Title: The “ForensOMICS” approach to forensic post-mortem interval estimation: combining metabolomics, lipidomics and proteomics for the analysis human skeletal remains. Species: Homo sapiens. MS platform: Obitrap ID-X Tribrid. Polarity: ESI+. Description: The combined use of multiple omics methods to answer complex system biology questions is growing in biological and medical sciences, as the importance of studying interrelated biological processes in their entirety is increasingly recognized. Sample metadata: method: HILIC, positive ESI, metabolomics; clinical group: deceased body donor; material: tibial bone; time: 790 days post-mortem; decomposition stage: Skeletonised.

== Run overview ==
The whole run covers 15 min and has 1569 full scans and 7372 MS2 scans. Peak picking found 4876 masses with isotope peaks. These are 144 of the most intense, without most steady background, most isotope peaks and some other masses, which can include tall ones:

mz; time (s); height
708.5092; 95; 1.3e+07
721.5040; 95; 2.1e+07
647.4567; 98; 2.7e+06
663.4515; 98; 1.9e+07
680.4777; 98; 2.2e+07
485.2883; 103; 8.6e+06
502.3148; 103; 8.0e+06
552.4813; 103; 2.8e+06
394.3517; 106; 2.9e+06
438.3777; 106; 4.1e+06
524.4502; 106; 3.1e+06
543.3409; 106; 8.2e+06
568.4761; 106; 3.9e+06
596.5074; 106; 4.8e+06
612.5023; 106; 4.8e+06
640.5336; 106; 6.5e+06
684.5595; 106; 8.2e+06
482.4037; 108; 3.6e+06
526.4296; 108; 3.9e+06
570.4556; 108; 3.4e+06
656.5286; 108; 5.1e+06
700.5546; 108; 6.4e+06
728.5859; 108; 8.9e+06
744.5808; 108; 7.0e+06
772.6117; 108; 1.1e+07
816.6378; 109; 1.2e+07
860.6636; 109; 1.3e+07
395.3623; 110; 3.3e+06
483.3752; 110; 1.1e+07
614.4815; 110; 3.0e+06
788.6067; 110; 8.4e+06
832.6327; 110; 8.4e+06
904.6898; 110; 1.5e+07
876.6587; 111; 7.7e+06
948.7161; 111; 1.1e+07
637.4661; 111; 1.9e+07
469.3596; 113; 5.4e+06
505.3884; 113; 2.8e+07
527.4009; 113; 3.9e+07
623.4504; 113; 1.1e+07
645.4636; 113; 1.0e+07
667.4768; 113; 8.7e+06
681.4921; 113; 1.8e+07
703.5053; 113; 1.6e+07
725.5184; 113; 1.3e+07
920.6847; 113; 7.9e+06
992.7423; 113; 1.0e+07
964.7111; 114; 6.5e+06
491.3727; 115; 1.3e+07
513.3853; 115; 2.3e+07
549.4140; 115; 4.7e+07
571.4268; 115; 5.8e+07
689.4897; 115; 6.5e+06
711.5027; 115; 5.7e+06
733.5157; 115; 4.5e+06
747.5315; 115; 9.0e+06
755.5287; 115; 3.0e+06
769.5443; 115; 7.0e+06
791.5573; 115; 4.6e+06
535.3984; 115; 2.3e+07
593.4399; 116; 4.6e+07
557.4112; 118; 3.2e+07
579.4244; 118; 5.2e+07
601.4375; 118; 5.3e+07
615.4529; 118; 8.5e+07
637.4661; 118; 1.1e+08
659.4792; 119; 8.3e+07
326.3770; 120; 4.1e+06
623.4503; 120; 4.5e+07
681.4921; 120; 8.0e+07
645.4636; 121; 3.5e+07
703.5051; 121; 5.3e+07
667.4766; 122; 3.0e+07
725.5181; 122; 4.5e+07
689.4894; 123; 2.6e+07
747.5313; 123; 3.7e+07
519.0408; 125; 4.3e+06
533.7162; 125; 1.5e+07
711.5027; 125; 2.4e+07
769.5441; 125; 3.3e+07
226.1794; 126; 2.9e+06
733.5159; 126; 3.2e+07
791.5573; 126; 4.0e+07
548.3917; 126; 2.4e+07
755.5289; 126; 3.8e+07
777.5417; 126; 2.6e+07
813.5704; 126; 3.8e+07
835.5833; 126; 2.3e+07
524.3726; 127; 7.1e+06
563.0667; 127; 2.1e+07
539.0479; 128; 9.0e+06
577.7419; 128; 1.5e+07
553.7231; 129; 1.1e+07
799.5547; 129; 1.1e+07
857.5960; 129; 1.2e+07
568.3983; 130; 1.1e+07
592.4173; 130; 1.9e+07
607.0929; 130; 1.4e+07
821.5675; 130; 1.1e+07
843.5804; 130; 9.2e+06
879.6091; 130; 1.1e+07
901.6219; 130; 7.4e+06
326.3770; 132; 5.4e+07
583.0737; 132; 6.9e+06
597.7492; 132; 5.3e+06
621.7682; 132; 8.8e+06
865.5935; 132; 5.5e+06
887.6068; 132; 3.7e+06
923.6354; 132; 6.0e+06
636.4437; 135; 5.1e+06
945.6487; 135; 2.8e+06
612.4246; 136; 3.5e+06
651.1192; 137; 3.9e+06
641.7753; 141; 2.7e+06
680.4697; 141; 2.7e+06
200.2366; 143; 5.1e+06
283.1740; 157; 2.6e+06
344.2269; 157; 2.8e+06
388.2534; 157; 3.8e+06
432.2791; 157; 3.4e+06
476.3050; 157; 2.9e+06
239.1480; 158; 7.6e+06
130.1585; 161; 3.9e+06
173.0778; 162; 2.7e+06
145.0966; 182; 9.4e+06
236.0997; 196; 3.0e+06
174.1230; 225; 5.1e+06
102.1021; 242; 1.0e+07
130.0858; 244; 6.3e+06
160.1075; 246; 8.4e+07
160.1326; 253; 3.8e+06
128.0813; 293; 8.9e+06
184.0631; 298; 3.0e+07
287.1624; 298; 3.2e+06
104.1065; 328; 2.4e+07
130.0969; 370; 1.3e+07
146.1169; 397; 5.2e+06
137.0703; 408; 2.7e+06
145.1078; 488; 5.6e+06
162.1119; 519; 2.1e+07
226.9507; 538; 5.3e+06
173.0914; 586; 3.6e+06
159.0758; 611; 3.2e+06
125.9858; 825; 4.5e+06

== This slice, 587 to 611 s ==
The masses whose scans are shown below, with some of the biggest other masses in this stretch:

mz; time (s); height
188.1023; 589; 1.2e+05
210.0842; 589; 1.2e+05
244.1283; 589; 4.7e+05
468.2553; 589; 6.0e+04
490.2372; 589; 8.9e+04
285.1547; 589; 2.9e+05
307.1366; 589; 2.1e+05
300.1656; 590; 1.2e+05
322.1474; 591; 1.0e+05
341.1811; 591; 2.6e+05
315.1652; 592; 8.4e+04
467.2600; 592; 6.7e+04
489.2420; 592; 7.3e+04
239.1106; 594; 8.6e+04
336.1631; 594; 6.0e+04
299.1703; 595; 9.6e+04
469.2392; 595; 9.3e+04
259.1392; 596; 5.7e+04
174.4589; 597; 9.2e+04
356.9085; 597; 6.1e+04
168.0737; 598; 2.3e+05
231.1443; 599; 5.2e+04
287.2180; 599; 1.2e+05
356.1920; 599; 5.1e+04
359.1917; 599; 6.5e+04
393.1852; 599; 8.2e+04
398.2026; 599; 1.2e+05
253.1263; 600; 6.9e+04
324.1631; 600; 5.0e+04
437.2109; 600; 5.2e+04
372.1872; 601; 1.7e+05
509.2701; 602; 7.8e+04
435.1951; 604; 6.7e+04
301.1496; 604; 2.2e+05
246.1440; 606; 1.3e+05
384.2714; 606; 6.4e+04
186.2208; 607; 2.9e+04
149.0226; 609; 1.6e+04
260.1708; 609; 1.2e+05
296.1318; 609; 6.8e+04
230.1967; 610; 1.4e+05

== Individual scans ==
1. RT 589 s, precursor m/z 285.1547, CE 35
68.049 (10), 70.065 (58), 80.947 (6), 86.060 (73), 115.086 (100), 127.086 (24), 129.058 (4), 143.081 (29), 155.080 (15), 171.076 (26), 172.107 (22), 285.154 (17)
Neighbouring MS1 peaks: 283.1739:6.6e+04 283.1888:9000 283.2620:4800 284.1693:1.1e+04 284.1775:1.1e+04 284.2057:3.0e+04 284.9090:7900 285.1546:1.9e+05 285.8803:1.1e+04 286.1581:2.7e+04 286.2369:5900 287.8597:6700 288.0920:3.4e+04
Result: Likely formula C12H20N4O4 ([M+H]+, ion C12H21N4O4+). Class: Carboxylic acids and derivatives.
Peaks:
  68.049 = C4H6N+
  70.065 = C4H8N+
  86.060 = C4H8NO+
  115.086 = C5H11N2O+
  127.086 = C6H11N2O+
  143.081 = C6H11N2O2+
  155.080 = C7H11N2O2+
  171.076 = C7H11N2O3+
  172.107 = C7H14N3O2+
  285.154 = C12H21N4O4+ (precursor)
Chance of each structure for C12H20N4O4 [M+H]+:
  NC(=O)C1CCCN1C(=O)CNC(=O)C1CC(O)CN1 (in silico) (21%)
  other (79%)

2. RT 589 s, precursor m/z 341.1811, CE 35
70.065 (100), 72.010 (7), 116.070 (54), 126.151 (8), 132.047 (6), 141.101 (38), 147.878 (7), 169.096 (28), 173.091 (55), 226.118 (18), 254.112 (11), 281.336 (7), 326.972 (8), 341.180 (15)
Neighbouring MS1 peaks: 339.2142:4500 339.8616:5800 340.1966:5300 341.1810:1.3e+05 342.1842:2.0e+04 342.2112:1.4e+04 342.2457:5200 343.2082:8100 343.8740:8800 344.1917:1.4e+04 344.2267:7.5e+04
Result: Likely formula C15H24N4O5 ([M+H]+, ion C15H25N4O5+). Class: Polypeptides.
Peaks:
  70.065 = C4H8N+
  116.070 = C5H10NO2+
  141.101 = C7H13N2O+
  169.096 = C8H13N2O2+
  173.091 = C7H13N2O3+
  226.118 = C10H16N3O3+
  254.112 = C11H16N3O4+ (loss of C4H9NO)
  341.180 = C15H25N4O5+ (precursor)
Chance of each structure for C15H24N4O5 [M+H]+:
  CC(NC(=O)C1CCCN1)C(=O)NCC(=O)N1CCCC1C(=O)O (in silico) (23%)
  other (77%)

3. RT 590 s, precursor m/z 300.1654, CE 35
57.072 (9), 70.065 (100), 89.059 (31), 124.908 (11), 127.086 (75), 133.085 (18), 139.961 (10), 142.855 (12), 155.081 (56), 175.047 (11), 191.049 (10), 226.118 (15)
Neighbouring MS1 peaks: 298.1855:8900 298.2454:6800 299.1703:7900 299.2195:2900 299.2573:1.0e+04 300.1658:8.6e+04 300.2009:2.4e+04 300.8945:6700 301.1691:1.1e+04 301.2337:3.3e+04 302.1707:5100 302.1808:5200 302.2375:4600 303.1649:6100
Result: Likely formula C12H21N5O4 ([M+H]+, ion C12H22N5O4+). Class: Polypeptides.
Peaks:
  70.065 = C4H8N+
  89.059 = C4H9O2+
  127.086 = C6H11N2O+
  133.085 = C6H13O3+
  155.081 = C7H11N2O2+
  226.118 = C10H16N3O3+ (loss of C2H6N2O)
Chance of each structure for C12H21N5O4 [M+H]+:
  CC(NC(=O)C1CCCN1C(=O)CN)C(=O)NCC(N)=O (in silico) (21%)
  other (79%)

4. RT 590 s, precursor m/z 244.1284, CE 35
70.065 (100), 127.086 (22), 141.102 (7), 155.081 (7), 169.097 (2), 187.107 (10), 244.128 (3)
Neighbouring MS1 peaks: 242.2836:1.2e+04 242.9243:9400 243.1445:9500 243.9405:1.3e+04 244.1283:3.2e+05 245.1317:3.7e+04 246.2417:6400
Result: Likely formula C10H17N3O4 ([M+H]+, ion C10H18N3O4+).
Peaks:
  70.065 = C4H8N+
  127.086 = C6H11N2O+
  141.102 = C7H13N2O+
  155.081 = C7H11N2O2+ (loss of C3H7NO2)
  187.107 = C8H15N2O3+ (loss of C2H3NO)
  244.128 = C10H18N3O4+ (precursor)
Chance of each structure for C10H17N3O4 [M+H]+:
  Gly-Pro-Ala, CC(NC(=O)C1CCCN1C(=O)CN)C(=O)O (21%)
  Pro-Ala-Gly, CC(NC(=O)C1CCCN1)C(=O)NCC(=O)O (5%)
  other (74%)

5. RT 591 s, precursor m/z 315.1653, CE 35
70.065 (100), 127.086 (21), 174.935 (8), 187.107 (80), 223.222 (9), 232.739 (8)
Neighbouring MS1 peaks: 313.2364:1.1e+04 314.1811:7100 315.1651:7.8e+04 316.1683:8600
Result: Likely formula C13H22N4O5 ([M+H]+, ion C13H23N4O5+). Class: Polypeptides.
Peaks:
  70.065 = C4H8N+
  127.086 = C6H11N2O+
  187.107 = C8H15N2O3+
Chance of each structure for C13H22N4O5 [M+H]+:
  CC(N)C(=O)NCC(=O)N1CCCC1C(=O)NC(C)C(=O)O (in silico) (21%)
  other (79%)

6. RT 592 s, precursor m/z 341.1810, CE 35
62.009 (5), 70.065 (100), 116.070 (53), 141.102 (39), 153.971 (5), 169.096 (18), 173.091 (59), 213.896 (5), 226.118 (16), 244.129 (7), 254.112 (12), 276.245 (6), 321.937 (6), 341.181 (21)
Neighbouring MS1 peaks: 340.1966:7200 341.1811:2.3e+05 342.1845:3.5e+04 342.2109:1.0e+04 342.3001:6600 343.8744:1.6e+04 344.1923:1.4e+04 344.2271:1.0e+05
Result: Likely formula C15H24N4O5 ([M+H]+, ion C15H25N4O5+). Class: Polypeptides.
Peaks:
  70.065 = C4H8N+
  116.070 = C5H10NO2+
  141.102 = C7H13N2O+
  169.096 = C8H13N2O2+
  173.091 = C7H13N2O3+
  226.118 = C10H16N3O3+
  254.112 = C11H16N3O4+ (loss of C4H9NO)
  341.181 = C15H25N4O5+ (precursor)
Chance of each structure for C15H24N4O5 [M+H]+:
  CC(NC(=O)C1CCCN1)C(=O)NCC(=O)N1CCCC1C(=O)O (in silico) (23%)
  other (77%)

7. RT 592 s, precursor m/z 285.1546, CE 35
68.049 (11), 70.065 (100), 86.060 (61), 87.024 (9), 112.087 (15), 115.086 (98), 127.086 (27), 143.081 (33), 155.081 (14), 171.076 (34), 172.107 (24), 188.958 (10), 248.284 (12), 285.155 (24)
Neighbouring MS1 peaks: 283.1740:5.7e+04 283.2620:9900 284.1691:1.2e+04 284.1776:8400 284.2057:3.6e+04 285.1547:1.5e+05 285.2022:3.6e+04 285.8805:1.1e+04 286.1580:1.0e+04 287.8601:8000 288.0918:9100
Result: Likely formula C12H20N4O4 ([M+H]+, ion C12H21N4O4+). Class: Carboxylic acids and derivatives.
Peaks:
  68.049 = C4H6N+
  70.065 = C4H8N+
  86.060 = C4H8NO+
  112.087 = C5H10N3+
  115.086 = C5H11N2O+
  127.086 = C6H11N2O+
  143.081 = C6H11N2O2+
  155.081 = C7H11N2O2+
  171.076 = C7H11N2O3+
  172.107 = C7H14N3O2+
  285.155 = C12H21N4O4+ (precursor)
Chance of each structure for C12H20N4O4 [M+H]+:
  NC(=O)C1CCCN1C(=O)CNC(=O)C1CC(O)CN1 (in silico) (21%)
  other (79%)

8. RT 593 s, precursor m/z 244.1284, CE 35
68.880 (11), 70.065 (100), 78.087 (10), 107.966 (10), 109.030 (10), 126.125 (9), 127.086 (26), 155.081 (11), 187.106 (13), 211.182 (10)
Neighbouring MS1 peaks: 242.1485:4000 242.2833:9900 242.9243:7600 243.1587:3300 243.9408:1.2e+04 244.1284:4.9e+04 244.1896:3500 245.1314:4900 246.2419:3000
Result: Likely formula C10H17N3O4 ([M+H]+, ion C10H18N3O4+).
Peaks:
  70.065 = C4H8N+
  127.086 = C6H11N2O+
  155.081 = C7H11N2O2+ (loss of C3H7NO2)
  187.106 = C8H15N2O3+ (loss of C2H3NO)
Chance of each structure for C10H17N3O4 [M+H]+:
  Gly-Pro-Ala, CC(NC(=O)C1CCCN1C(=O)CN)C(=O)O (21%)
  Pro-Ala-Gly, CC(NC(=O)C1CCCN1)C(=O)NCC(=O)O (5%)
  other (74%)

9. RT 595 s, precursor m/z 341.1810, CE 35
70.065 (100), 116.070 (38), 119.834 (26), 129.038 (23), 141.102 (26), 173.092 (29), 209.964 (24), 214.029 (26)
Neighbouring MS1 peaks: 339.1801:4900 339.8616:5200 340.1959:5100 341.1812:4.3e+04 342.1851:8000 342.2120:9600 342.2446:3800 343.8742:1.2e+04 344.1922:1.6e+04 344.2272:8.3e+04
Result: Likely formula C15H24N4O5 ([M+H]+, ion C15H25N4O5+). Class: Polypeptides.
Peaks:
  70.065 = C4H8N+
  116.070 = C5H10NO2+
  141.102 = C7H13N2O+
  173.092 = C7H13N2O3+
Chance of each structure for C15H24N4O5 [M+H]+:
  CC(NC(=O)C1CCCN1)C(=O)NCC(=O)N1CCCC1C(=O)O (in silico) (23%)
  other (77%)

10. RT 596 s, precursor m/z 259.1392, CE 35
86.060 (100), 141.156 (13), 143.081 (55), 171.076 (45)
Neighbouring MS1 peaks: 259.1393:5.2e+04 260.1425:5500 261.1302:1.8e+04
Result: Likely formula C10H18N4O4 ([M+H]+, ion C10H19N4O4+). Class: Carboxylic acids and derivatives.
Peaks:
  86.060 = C4H8NO+
  143.081 = C6H11N2O2+
  171.076 = C7H11N2O3+ (loss of C3H8N2O)
Chance of each structure for C10H18N4O4 [M+H]+:
  CC(NC(=O)C1CC(O)CN1C(=O)CN)C(N)=O (in silico) (14%)
  CC(NC(=O)CNC(=O)C1CC(O)CN1)C(N)=O (in silico) (4%)
  other (82%)

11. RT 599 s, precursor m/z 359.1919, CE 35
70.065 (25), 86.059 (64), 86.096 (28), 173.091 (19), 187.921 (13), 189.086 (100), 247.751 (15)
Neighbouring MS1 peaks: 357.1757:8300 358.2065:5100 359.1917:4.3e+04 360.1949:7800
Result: Likely formula C15H26N4O6 ([M+H]+, ion C15H27N4O6+). Class: Carboxylic acids and derivatives.
Peaks:
  70.065 = C4H8N+
  86.059 = C4H8NO+
  86.096 = C5H12N+
  173.091 = C7H13N2O3+
  189.086 = C7H13N2O4+
Chance of each structure for C15H26N4O6 [M+H]+:
  CC(C)CC(NC(=O)CN)C(=O)N1CC(O)CC1C(=O)NCC(=O)O (in silico) (10%)
  CCC(C)C(NC(=O)CN)C(=O)N1CC(O)CC1C(=O)NCC(=O)O (in silico) (4%)
  other (86%)

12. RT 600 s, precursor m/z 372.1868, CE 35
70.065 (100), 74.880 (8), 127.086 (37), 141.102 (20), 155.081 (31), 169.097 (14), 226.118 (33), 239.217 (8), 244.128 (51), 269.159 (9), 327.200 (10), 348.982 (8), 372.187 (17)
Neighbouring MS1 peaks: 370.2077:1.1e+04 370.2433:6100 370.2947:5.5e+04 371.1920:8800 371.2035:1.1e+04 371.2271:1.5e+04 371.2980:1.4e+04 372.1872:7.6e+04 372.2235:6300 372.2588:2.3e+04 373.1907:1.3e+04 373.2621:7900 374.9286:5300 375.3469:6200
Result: Likely formula C15H25N5O6 ([M+H]+, ion C15H26N5O6+). Class: Polypeptides.
Peaks:
  70.065 = C4H8N+
  127.086 = C6H11N2O+
  141.102 = C7H13N2O+
  155.081 = C7H11N2O2+
  169.097 = C8H13N2O2+
  226.118 = C10H16N3O3+
  244.128 = C10H18N3O4+
  269.159 = C12H21N4O3+
  372.187 = C15H26N5O6+ (precursor)
Chance of each structure for C15H25N5O6 [M+H]+:
  CC(N)C(=O)NCC(=O)N1CCCC1C(=O)NC(C)C(=O)NCC(=O)O (in silico) (21%)
  other (79%)

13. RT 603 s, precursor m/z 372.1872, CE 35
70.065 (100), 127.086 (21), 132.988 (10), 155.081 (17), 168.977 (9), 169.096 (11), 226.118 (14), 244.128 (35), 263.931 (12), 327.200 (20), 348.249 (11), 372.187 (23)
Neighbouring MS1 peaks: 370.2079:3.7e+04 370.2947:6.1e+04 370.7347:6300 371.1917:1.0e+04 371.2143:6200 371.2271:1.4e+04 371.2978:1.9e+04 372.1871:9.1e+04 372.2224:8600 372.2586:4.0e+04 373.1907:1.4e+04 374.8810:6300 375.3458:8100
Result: Likely formula C15H25N5O6 ([M+H]+, ion C15H26N5O6+). Class: Polypeptides.
Peaks:
  70.065 = C4H8N+
  127.086 = C6H11N2O+
  155.081 = C7H11N2O2+
  169.096 = C8H13N2O2+
  226.118 = C10H16N3O3+
  244.128 = C10H18N3O4+
  372.187 = C15H26N5O6+ (precursor)
Chance of each structure for C15H25N5O6 [M+H]+:
  CC(N)C(=O)NCC(=O)N1CCCC1C(=O)NC(C)C(=O)NCC(=O)O (in silico) (21%)
  other (79%)

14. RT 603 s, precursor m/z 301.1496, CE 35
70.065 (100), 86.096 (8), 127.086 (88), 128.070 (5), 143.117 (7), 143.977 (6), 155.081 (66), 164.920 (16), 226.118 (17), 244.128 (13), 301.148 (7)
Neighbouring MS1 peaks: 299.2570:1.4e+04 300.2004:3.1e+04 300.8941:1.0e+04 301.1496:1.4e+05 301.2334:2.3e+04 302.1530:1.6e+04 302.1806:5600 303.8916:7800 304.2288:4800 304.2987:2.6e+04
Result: Likely formula C12H20N4O5 ([M+H]+, ion C12H21N4O5+). Class: Polypeptides.
Peaks:
  70.065 = C4H8N+
  86.096 = C5H12N+
  127.086 = C6H11N2O+
  128.070 = C6H10NO2+
  143.117 = C7H15N2O+
  155.081 = C7H11N2O2+
  226.118 = C10H16N3O3+ (loss of C2H5NO2)
  244.128 = C10H18N3O4+ (loss of C2H3NO)
  301.148 = C12H21N4O5+ (precursor)
Chance of each structure for C12H20N4O5 [M+H]+:
  CC(NC(=O)C1CCCN1C(=O)CN)C(=O)NCC(=O)O (in silico) (14%)
  other (86%)

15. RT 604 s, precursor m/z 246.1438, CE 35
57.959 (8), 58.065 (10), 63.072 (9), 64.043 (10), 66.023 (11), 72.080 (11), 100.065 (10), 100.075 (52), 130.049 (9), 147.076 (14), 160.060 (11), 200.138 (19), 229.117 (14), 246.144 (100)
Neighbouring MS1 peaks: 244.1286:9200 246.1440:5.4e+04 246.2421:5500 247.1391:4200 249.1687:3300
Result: Likely formula C10H19N3O4 ([M+H]+, ion C10H20N3O4+).
Peaks:
  58.065 = C3H8N+
  72.080 = C4H10N+
  100.075 = C5H10NO+
  130.049 = C5H8NO3+
  147.076 = C5H11N2O3+ (loss of C5H9NO)
  160.060 = C6H10NO4+ (loss of C4H10N2)
  200.138 = C9H18N3O2+ (loss of CH2O2)
  229.117 = C10H17N2O4+ (loss of NH3)
  246.144 = C10H20N3O4+ (precursor)
Chance of each structure for C10H19N3O4 [M+H]+:
  CNCCCC(=O)NC(CCC(N)=O)C(=O)O (11%)
  5-amino-2-(5-aminopentanoylamino)-5-oxopentanoic acid, NCCCCC(=O)NC(CCC(N)=O)C(=O)O (in silico) (9%)
  other (80%)

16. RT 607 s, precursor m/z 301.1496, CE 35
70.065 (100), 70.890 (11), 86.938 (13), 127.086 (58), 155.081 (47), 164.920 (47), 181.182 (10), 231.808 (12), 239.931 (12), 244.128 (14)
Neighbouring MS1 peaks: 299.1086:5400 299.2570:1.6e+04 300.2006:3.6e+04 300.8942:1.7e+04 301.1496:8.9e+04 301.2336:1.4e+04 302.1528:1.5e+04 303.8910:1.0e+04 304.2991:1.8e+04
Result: Likely formula C12H20N4O5 ([M+H]+, ion C12H21N4O5+). Class: Polypeptides.
Peaks:
  70.065 = C4H8N+
  127.086 = C6H11N2O+
  155.081 = C7H11N2O2+
  244.128 = C10H18N3O4+ (loss of C2H3NO)
Chance of each structure for C12H20N4O5 [M+H]+:
  CC(NC(=O)C1CCCN1C(=O)CN)C(=O)NCC(=O)O (in silico) (14%)
  other (86%)

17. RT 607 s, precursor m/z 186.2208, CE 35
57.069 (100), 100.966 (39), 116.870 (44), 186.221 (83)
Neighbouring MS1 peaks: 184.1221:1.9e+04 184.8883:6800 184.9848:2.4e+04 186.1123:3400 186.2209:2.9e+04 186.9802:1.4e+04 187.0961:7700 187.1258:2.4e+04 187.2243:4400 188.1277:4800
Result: Composition C12H28N+; not identified further. Class: Organonitrogen compounds.
Peaks:
  57.069 = C4H9+
  186.221 = C12H28N+ (precursor)

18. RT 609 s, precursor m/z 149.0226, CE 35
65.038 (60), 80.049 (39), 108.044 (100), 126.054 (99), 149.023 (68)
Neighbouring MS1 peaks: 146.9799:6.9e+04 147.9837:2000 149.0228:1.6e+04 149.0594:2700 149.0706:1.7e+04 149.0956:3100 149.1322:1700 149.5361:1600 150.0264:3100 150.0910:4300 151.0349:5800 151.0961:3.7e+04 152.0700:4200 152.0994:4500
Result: Best ion formula, uncertain: C8H5O3+. Some main peaks are unassigned, so the spectrum may be mixed. The spectrum may be mixed.

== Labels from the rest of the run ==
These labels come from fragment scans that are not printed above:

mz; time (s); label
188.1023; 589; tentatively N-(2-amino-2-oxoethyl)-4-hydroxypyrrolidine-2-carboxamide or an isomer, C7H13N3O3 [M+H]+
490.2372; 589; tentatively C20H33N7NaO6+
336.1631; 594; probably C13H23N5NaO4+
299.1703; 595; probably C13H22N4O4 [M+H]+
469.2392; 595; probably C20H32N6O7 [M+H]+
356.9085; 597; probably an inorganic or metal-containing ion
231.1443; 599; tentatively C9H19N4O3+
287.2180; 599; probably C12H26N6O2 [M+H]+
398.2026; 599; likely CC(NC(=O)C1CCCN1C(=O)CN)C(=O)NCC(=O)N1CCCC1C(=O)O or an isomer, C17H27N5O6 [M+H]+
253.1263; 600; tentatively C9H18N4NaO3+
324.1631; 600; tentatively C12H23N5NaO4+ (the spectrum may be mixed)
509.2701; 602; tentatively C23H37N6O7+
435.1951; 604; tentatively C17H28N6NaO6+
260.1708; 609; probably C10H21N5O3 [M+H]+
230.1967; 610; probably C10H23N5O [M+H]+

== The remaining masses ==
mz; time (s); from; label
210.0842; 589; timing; probably [M+Na]+ of the molecule that gives 188.1023 (C7H13N3O3)
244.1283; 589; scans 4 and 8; probably C10H17N3O4 [M+H]+
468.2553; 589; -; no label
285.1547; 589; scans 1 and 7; probably C12H20N4O4 [M+H]+
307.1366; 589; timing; probably [M+Na]+ of the molecule that gives 285.1547 (C12H20N4O4)
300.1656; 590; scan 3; probably C12H21N5O4 [M+H]+
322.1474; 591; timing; probably [M+Na]+ of the molecule that gives 300.1656 (C12H21N5O4)
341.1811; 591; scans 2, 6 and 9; probably C15H24N4O5 [M+H]+
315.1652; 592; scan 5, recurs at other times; probably C13H22N4O5 [M+H]+ (perhaps background, or a peak's tail)
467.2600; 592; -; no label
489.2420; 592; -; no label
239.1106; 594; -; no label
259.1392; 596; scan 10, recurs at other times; probably C10H18N4O4 [M+H]+ (perhaps background, or a peak's tail)
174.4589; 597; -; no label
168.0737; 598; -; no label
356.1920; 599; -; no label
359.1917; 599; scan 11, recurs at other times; probably C15H26N4O6 [M+H]+ (perhaps background, or a peak's tail)
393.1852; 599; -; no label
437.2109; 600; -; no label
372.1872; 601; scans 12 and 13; probably C15H25N5O6 [M+H]+
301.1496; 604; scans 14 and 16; probably C12H20N4O5 [M+H]+
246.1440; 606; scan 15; probably C10H19N3O4 [M+H]+
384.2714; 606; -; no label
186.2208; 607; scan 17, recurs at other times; C12H28N+ (perhaps background, or a peak's tail)
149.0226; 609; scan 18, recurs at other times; tentatively C8H5O3+ (the spectrum may be mixed) (perhaps background, or a peak's tail)
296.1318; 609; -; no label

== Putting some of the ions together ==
- At 589 s, 2 masses probably come from one molecule, tentatively N-(2-amino-2-oxoethyl)-4-hydroxypyrrolidine-2-carboxamide or an isomer (C7H13N3O3): 188.1023 [M+H]+ and 210.0842 [M+Na]+.
- At 589 s, 2 masses probably come from one molecule, C12H20N4O4: 285.1547 [M+H]+ and 307.1366 [M+Na]+.
- At 590 s, 2 masses probably come from one molecule, C12H21N5O4: 300.1656 [M+H]+ and 322.1474 [M+Na]+.